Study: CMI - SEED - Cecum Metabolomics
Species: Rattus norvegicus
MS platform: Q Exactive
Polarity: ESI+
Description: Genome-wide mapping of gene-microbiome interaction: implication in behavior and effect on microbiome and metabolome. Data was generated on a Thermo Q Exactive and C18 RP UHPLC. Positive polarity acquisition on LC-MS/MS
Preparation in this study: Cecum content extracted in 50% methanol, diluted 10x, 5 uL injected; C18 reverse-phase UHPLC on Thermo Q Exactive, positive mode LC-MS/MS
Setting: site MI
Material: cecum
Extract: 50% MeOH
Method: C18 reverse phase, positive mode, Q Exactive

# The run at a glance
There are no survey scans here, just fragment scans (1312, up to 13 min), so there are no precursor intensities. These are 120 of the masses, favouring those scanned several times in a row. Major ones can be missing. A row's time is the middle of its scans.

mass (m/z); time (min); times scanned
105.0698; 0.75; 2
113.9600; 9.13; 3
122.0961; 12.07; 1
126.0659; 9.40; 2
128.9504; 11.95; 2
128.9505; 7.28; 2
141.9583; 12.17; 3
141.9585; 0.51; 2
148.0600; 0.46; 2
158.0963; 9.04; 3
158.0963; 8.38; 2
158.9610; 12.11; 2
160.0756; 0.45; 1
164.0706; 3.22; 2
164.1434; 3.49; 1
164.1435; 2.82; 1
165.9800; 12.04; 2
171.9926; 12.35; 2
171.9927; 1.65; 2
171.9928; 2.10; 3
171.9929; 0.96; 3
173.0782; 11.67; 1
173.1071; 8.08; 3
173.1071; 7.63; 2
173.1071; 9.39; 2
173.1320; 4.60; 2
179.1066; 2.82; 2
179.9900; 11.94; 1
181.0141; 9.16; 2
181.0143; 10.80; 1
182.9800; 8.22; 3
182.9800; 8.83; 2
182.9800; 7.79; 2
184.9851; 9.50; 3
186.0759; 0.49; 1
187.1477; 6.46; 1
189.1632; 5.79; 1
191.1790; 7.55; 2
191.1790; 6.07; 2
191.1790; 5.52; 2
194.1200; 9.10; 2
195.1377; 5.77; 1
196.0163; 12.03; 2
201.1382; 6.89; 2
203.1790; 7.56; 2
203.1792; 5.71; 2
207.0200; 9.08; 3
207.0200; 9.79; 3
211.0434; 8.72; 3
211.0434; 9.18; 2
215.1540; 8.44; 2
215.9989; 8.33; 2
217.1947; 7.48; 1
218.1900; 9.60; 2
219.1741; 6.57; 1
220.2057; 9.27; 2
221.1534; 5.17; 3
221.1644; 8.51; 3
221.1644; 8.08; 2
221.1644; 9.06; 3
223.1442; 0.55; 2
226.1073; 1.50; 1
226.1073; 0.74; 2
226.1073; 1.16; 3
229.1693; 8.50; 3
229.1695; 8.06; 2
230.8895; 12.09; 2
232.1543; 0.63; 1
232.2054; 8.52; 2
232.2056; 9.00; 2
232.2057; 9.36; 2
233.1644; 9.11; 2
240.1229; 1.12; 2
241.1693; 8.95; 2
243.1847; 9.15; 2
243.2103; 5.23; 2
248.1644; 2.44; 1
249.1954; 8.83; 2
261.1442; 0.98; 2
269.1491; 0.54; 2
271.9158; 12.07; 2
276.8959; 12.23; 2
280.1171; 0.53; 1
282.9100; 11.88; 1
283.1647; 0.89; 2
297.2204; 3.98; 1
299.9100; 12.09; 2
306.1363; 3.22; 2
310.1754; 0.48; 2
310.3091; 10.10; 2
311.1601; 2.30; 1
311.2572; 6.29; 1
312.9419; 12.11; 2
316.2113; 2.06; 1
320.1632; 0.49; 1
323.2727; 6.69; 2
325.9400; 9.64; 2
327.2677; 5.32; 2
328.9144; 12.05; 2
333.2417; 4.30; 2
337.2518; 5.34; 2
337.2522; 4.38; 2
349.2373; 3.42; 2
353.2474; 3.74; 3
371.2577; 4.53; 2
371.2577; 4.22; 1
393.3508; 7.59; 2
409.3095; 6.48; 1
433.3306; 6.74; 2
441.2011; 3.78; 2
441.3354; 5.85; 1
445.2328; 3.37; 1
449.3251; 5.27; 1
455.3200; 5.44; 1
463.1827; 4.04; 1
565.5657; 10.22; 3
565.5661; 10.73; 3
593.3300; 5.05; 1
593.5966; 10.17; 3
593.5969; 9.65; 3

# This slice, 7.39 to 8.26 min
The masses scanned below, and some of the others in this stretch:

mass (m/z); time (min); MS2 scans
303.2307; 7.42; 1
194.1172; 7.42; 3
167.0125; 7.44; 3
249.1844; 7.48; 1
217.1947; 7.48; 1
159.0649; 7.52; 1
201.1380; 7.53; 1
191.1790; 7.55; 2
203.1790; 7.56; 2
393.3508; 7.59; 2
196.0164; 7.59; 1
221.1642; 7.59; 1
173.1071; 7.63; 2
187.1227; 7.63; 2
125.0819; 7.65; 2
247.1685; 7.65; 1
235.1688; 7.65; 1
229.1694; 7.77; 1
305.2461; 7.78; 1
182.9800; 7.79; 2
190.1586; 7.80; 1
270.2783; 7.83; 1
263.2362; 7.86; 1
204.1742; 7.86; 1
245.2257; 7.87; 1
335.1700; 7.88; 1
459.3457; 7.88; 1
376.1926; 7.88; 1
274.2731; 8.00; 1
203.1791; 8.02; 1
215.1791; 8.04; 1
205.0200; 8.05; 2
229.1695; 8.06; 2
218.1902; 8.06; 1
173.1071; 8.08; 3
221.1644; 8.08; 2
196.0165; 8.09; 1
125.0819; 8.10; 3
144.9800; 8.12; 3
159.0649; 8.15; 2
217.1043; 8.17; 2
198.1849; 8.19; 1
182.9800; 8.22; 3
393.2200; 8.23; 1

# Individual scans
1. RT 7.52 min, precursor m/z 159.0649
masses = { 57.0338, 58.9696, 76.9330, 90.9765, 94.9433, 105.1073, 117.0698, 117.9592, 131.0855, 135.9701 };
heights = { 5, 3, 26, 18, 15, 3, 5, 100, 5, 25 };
Reads as inorganic or metal-containing ion. (p = 0.80)

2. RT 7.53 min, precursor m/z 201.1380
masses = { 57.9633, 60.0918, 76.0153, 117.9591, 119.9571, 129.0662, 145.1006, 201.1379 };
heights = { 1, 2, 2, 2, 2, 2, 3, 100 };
Composition C13H17N2+; not identified further. A better scan would help confirm this.

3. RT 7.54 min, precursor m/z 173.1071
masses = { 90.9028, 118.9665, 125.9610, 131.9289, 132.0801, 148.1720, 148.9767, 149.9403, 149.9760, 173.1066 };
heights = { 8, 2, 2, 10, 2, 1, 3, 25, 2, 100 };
Reads as inorganic or metal-containing ion. (p = 0.80)

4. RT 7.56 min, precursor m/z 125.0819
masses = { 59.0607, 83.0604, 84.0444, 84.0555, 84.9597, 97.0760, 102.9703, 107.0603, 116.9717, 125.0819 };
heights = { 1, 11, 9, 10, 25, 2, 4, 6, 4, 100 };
Low-mass fragments fit 97.0760 C5H9N2+, 84.0555 C3H6N3+, 84.0444 C4H6NO+, 83.0604 C4H7N2+. Possible markers: 84.0444 (glutamate or glutamine fragment). No formula scored well. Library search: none.

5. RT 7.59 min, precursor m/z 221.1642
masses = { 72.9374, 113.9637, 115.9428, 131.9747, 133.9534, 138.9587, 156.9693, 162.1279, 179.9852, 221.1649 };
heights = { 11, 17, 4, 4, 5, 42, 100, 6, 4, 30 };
Reads as inorganic or metal-containing ion. (p = 0.80)

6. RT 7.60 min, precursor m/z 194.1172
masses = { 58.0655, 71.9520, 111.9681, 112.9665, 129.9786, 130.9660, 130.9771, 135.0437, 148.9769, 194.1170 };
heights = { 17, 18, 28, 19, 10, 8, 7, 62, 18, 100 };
C11H16NO2+; most likely C11H16NO2 as [M]+. No structure assigned.

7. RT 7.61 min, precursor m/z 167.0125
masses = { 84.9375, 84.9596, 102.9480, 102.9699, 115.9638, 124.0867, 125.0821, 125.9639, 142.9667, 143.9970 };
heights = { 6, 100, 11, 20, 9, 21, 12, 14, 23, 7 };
Reads as inorganic or metal-containing ion. (p = 0.80)

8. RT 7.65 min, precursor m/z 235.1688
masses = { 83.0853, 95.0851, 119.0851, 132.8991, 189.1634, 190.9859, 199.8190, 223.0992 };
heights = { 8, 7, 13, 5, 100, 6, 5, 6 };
C15H23O2+; most likely C15H22O2 as [M+H]+. No structure assigned. (p = 0.82).
Peak assignments:
- 189.1634 C14H21+ (CH2O2 lost)
- 119.0851 C9H11+ (C6H12O2 lost)
- 95.0851 C7H11+ (C8H12O2 lost)
- 83.0853 C6H11+ (C9H12O2 lost)

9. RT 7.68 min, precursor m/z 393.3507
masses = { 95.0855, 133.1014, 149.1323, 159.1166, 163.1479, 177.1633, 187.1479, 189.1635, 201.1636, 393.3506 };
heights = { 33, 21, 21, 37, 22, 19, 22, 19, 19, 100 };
Ion formula probably C29H45+. (p = 0.81).
Ranked candidates for C29H44 [M+H]+:
- Cc1ccc2c(c1C)CCC1C2(C)CCC2C3(C)CCCC(C)(C)C3CCC12C: 0.12
- other: 0.88
Peak assignments:
- 393.3506 precursor
- 201.1636 C15H21+ (C14H24 lost)
- 189.1635 C14H21+
- 187.1479 C14H19+
- 177.1633 C13H21+
- 163.1479 C12H19+
- 159.1166 C12H15+
- 149.1323 C11H17+
- 133.1014 C10H13+
- 95.0855 C7H11+

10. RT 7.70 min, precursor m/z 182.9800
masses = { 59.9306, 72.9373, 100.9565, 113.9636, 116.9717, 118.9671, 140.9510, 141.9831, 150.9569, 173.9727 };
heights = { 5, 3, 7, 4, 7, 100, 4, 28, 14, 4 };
Reads as inorganic or metal-containing ion. (p = 0.80)

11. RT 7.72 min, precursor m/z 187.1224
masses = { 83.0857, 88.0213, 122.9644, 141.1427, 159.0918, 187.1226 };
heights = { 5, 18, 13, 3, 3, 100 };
Precursor loses C2H4 to 159.0918. Low-mass fragments fit 159.0918 C10H11N2+, 83.0857 C6H11+. Possible markers: 159.0918 (tryptophan immonium). No formula scored well. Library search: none.

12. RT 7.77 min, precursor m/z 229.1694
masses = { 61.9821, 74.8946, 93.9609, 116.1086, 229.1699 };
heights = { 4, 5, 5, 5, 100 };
Ion formula probably C15H21N2+.

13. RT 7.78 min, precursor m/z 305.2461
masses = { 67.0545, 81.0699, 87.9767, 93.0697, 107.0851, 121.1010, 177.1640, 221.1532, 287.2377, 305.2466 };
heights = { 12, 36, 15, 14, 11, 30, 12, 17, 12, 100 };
A weak lead: FA 20:4, C20H32O2, [M+H]+. (p = 0.50).
Peak assignments:
- 305.2466 precursor
- 221.1532 C14H21O2+ (C6H12 lost)
- 177.1640 C13H21+ (C7H12O2 lost)
- 121.1010 C9H13+ (C11H20O2 lost)
- 107.0851 C8H11+ (C12H22O2 lost)
- 93.0697 C7H9+
- 81.0699 C6H9+
- 67.0545 C5H7+

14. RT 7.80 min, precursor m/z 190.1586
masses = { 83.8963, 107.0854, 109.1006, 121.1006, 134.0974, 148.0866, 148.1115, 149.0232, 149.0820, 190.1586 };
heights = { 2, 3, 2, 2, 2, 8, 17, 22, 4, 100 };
Composition C13H20N+; not identified further.

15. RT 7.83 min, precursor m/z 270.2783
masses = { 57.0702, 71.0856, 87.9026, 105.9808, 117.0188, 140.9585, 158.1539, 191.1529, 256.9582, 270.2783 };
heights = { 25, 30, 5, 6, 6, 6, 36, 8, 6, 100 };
Composition C17H36NO+; not identified further. A better scan would help confirm this. (p = 0.98).
Ranked candidates for C17H35NO [M+H]+:
- 7-methyl-N-octyloctanamide, CCCCCCCCNC(=O)CCCCCC(C)C: 0.22
- Capsi-amide, CC(=O)NCCCCCCCCCCCCC(C)C: 0.06
- N-octylnonanamide, CCCCCCCCNC(=O)CCCCCCCC: 0.04
- other: 0.68
Peak assignments:
- 270.2783 precursor
- 158.1539 C9H20NO+ (C8H16 lost)
- 71.0856 C5H11+ (C12H25NO lost)
- 57.0702 C4H9+

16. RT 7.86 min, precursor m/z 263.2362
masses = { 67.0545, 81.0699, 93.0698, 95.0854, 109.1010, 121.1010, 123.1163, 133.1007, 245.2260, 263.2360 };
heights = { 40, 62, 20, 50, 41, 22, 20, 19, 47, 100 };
Composition C18H31O+; not identified further. (p = 1.00). Likely class: Fatty Acyls.
Peak assignments:
- 263.2360 precursor
- 245.2260 C18H29+ (H2O lost)
- 133.1007 C10H13+ (C8H18O lost)
- 123.1163 C9H15+ (C9H16O lost)
- 121.1010 C9H13+ (C9H18O lost)
- 109.1010 C8H13+ (C10H18O lost)
- 95.0854 C7H11+ (C11H20O lost)
- 93.0698 C7H9+ (C11H22O lost)
- 81.0699 C6H9+ (C12H22O lost)
- 67.0545 C5H7+ (C13H24O lost)

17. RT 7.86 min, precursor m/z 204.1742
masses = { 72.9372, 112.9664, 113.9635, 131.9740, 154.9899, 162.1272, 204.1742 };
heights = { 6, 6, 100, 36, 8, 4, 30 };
Ion formula probably C14H22N+. This ion alone may not settle the call. Much of the strong signal is not assigned to this ion.

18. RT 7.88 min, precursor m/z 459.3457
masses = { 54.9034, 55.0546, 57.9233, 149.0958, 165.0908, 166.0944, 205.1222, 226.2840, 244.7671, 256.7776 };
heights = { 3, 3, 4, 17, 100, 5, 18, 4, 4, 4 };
C29H47O4+; most likely C29H46O4 as [M+H]+. No structure assigned. (p = 0.81). Likely class: Prenol lipids.
Ranked candidates for C29H46O4 [M+H]+:
- CC(=CCCC(C)CCCC(C)CCCC1(C)CCc2c(C)c(O)c(C)c(C)c2O1)C(=O)O (in silico): 0.09
- Cc1c(C)c2c(c(C=O)c1O)CCC(C)(C(=O)CCC(C)CCCC(C)CCCC(C)C)O2: 0.07
- Cc1c(C)c2c(c(C)c1OCCCCC(=O)O)CCC(C)(C=CCC(C)CCCC(C)C)O2: 0.04
- other: 0.80
Peak assignments:
- 205.1222 C13H17O2+
- 165.0908 C10H13O2+
- 149.0958 C10H13O+

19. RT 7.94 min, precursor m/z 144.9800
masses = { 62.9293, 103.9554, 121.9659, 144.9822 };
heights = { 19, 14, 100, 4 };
Reads as inorganic or metal-containing ion. A better scan would help confirm this. (p = 0.78)

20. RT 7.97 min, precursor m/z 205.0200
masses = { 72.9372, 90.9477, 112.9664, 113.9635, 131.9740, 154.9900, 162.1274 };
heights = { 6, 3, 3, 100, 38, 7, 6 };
Reads as inorganic or metal-containing ion. (p = 0.80)

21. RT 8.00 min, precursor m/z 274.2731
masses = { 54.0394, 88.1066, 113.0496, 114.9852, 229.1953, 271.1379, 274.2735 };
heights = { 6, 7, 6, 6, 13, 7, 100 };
Composition C16H36NO2+; not identified further. A better scan would help confirm this.

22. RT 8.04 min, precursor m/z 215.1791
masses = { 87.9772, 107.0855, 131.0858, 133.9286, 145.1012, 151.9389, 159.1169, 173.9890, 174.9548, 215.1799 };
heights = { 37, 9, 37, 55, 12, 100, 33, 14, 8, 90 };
Composition C16H23+; not identified further. A better scan would help confirm this.

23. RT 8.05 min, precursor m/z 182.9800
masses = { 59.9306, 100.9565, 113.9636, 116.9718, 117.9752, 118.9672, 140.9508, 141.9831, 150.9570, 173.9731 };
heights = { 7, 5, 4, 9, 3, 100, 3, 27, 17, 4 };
Reads as inorganic or metal-containing ion. (p = 0.80)

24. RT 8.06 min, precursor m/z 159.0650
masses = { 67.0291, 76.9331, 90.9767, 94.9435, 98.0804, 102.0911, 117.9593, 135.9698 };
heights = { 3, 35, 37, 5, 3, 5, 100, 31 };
Reads as inorganic or metal-containing ion. (p = 0.80)

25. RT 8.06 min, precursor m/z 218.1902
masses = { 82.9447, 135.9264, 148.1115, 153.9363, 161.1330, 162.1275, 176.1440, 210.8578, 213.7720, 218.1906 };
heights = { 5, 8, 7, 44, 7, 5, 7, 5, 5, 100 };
Ion formula probably C15H24N+. A better scan would help confirm this.

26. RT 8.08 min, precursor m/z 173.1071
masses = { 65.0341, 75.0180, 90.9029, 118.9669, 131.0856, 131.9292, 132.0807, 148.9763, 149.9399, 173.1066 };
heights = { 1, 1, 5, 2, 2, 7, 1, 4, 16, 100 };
Reads as inorganic or metal-containing ion. A better scan would help confirm this. (p = 0.78)

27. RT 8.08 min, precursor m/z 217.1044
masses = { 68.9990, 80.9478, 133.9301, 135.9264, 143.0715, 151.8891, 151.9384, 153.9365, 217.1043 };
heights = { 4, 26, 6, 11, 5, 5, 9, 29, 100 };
Reads as inorganic or metal-containing ion. (p = 0.80)

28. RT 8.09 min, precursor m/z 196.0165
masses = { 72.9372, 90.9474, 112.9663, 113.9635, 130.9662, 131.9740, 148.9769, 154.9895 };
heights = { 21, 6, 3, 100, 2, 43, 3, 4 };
Reads as inorganic or metal-containing ion. (p = 0.80)

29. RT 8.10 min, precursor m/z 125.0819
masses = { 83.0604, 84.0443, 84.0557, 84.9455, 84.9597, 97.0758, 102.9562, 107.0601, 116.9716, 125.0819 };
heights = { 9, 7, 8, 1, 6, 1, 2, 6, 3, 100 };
Ion formula probably C5H9N4+.

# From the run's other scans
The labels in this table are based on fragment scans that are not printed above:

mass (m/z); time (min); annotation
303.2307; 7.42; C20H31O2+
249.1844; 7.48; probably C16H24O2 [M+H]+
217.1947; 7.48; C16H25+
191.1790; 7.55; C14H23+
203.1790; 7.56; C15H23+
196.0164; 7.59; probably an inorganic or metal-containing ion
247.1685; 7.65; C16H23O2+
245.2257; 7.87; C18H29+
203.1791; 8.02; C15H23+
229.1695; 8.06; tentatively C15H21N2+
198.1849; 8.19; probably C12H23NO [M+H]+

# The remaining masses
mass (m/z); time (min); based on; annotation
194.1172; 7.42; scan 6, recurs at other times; probably C11H16NO2 [M]+ (perhaps background, or a peak's tail)
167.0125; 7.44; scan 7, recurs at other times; probably an inorganic or metal-containing ion (perhaps background, or a peak's tail)
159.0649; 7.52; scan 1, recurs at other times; probably an inorganic or metal-containing ion (perhaps background, or a peak's tail)
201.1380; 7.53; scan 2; probably C13H17N2+
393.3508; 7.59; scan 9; tentatively C29H45+
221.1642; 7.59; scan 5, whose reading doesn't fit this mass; unlabelled
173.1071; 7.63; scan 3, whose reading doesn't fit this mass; unlabelled
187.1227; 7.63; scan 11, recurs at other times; unlabelled (perhaps background, or a peak's tail)
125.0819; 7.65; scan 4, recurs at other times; unlabelled (perhaps background, or a peak's tail)
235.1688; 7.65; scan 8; probably C15H22O2 [M+H]+
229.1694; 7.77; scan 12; tentatively C15H21N2+
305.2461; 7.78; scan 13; tentatively FA 20:4, C20H32O2 [M+H]+
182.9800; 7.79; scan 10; probably an inorganic or metal-containing ion
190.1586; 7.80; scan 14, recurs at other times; probably C13H20N+ (perhaps background, or a peak's tail)
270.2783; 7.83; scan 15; probably C17H36NO+
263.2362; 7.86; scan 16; C18H31O+
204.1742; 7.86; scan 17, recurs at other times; tentatively C14H22N+ (the spectrum may be mixed) (perhaps background, or a peak's tail)
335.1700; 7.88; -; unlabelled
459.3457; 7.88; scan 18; probably C29H46O4 [M+H]+
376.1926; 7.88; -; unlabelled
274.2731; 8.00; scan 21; probably C16H36NO2+
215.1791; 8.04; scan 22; probably C16H23+
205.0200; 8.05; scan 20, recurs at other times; probably an inorganic or metal-containing ion (perhaps background, or a peak's tail)
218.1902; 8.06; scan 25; tentatively C15H24N+
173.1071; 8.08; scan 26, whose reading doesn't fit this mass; unlabelled
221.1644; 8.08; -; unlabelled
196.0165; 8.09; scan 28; probably an inorganic or metal-containing ion
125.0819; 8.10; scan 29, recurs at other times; tentatively C5H9N4+ (perhaps background, or a peak's tail)
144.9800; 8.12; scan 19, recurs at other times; probably an inorganic or metal-containing ion (perhaps background, or a peak's tail)
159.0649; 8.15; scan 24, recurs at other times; probably an inorganic or metal-containing ion (perhaps background, or a peak's tail)
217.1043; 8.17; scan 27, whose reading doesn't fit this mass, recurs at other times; unlabelled (perhaps background, or a peak's tail)
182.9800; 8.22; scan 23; probably an inorganic or metal-containing ion
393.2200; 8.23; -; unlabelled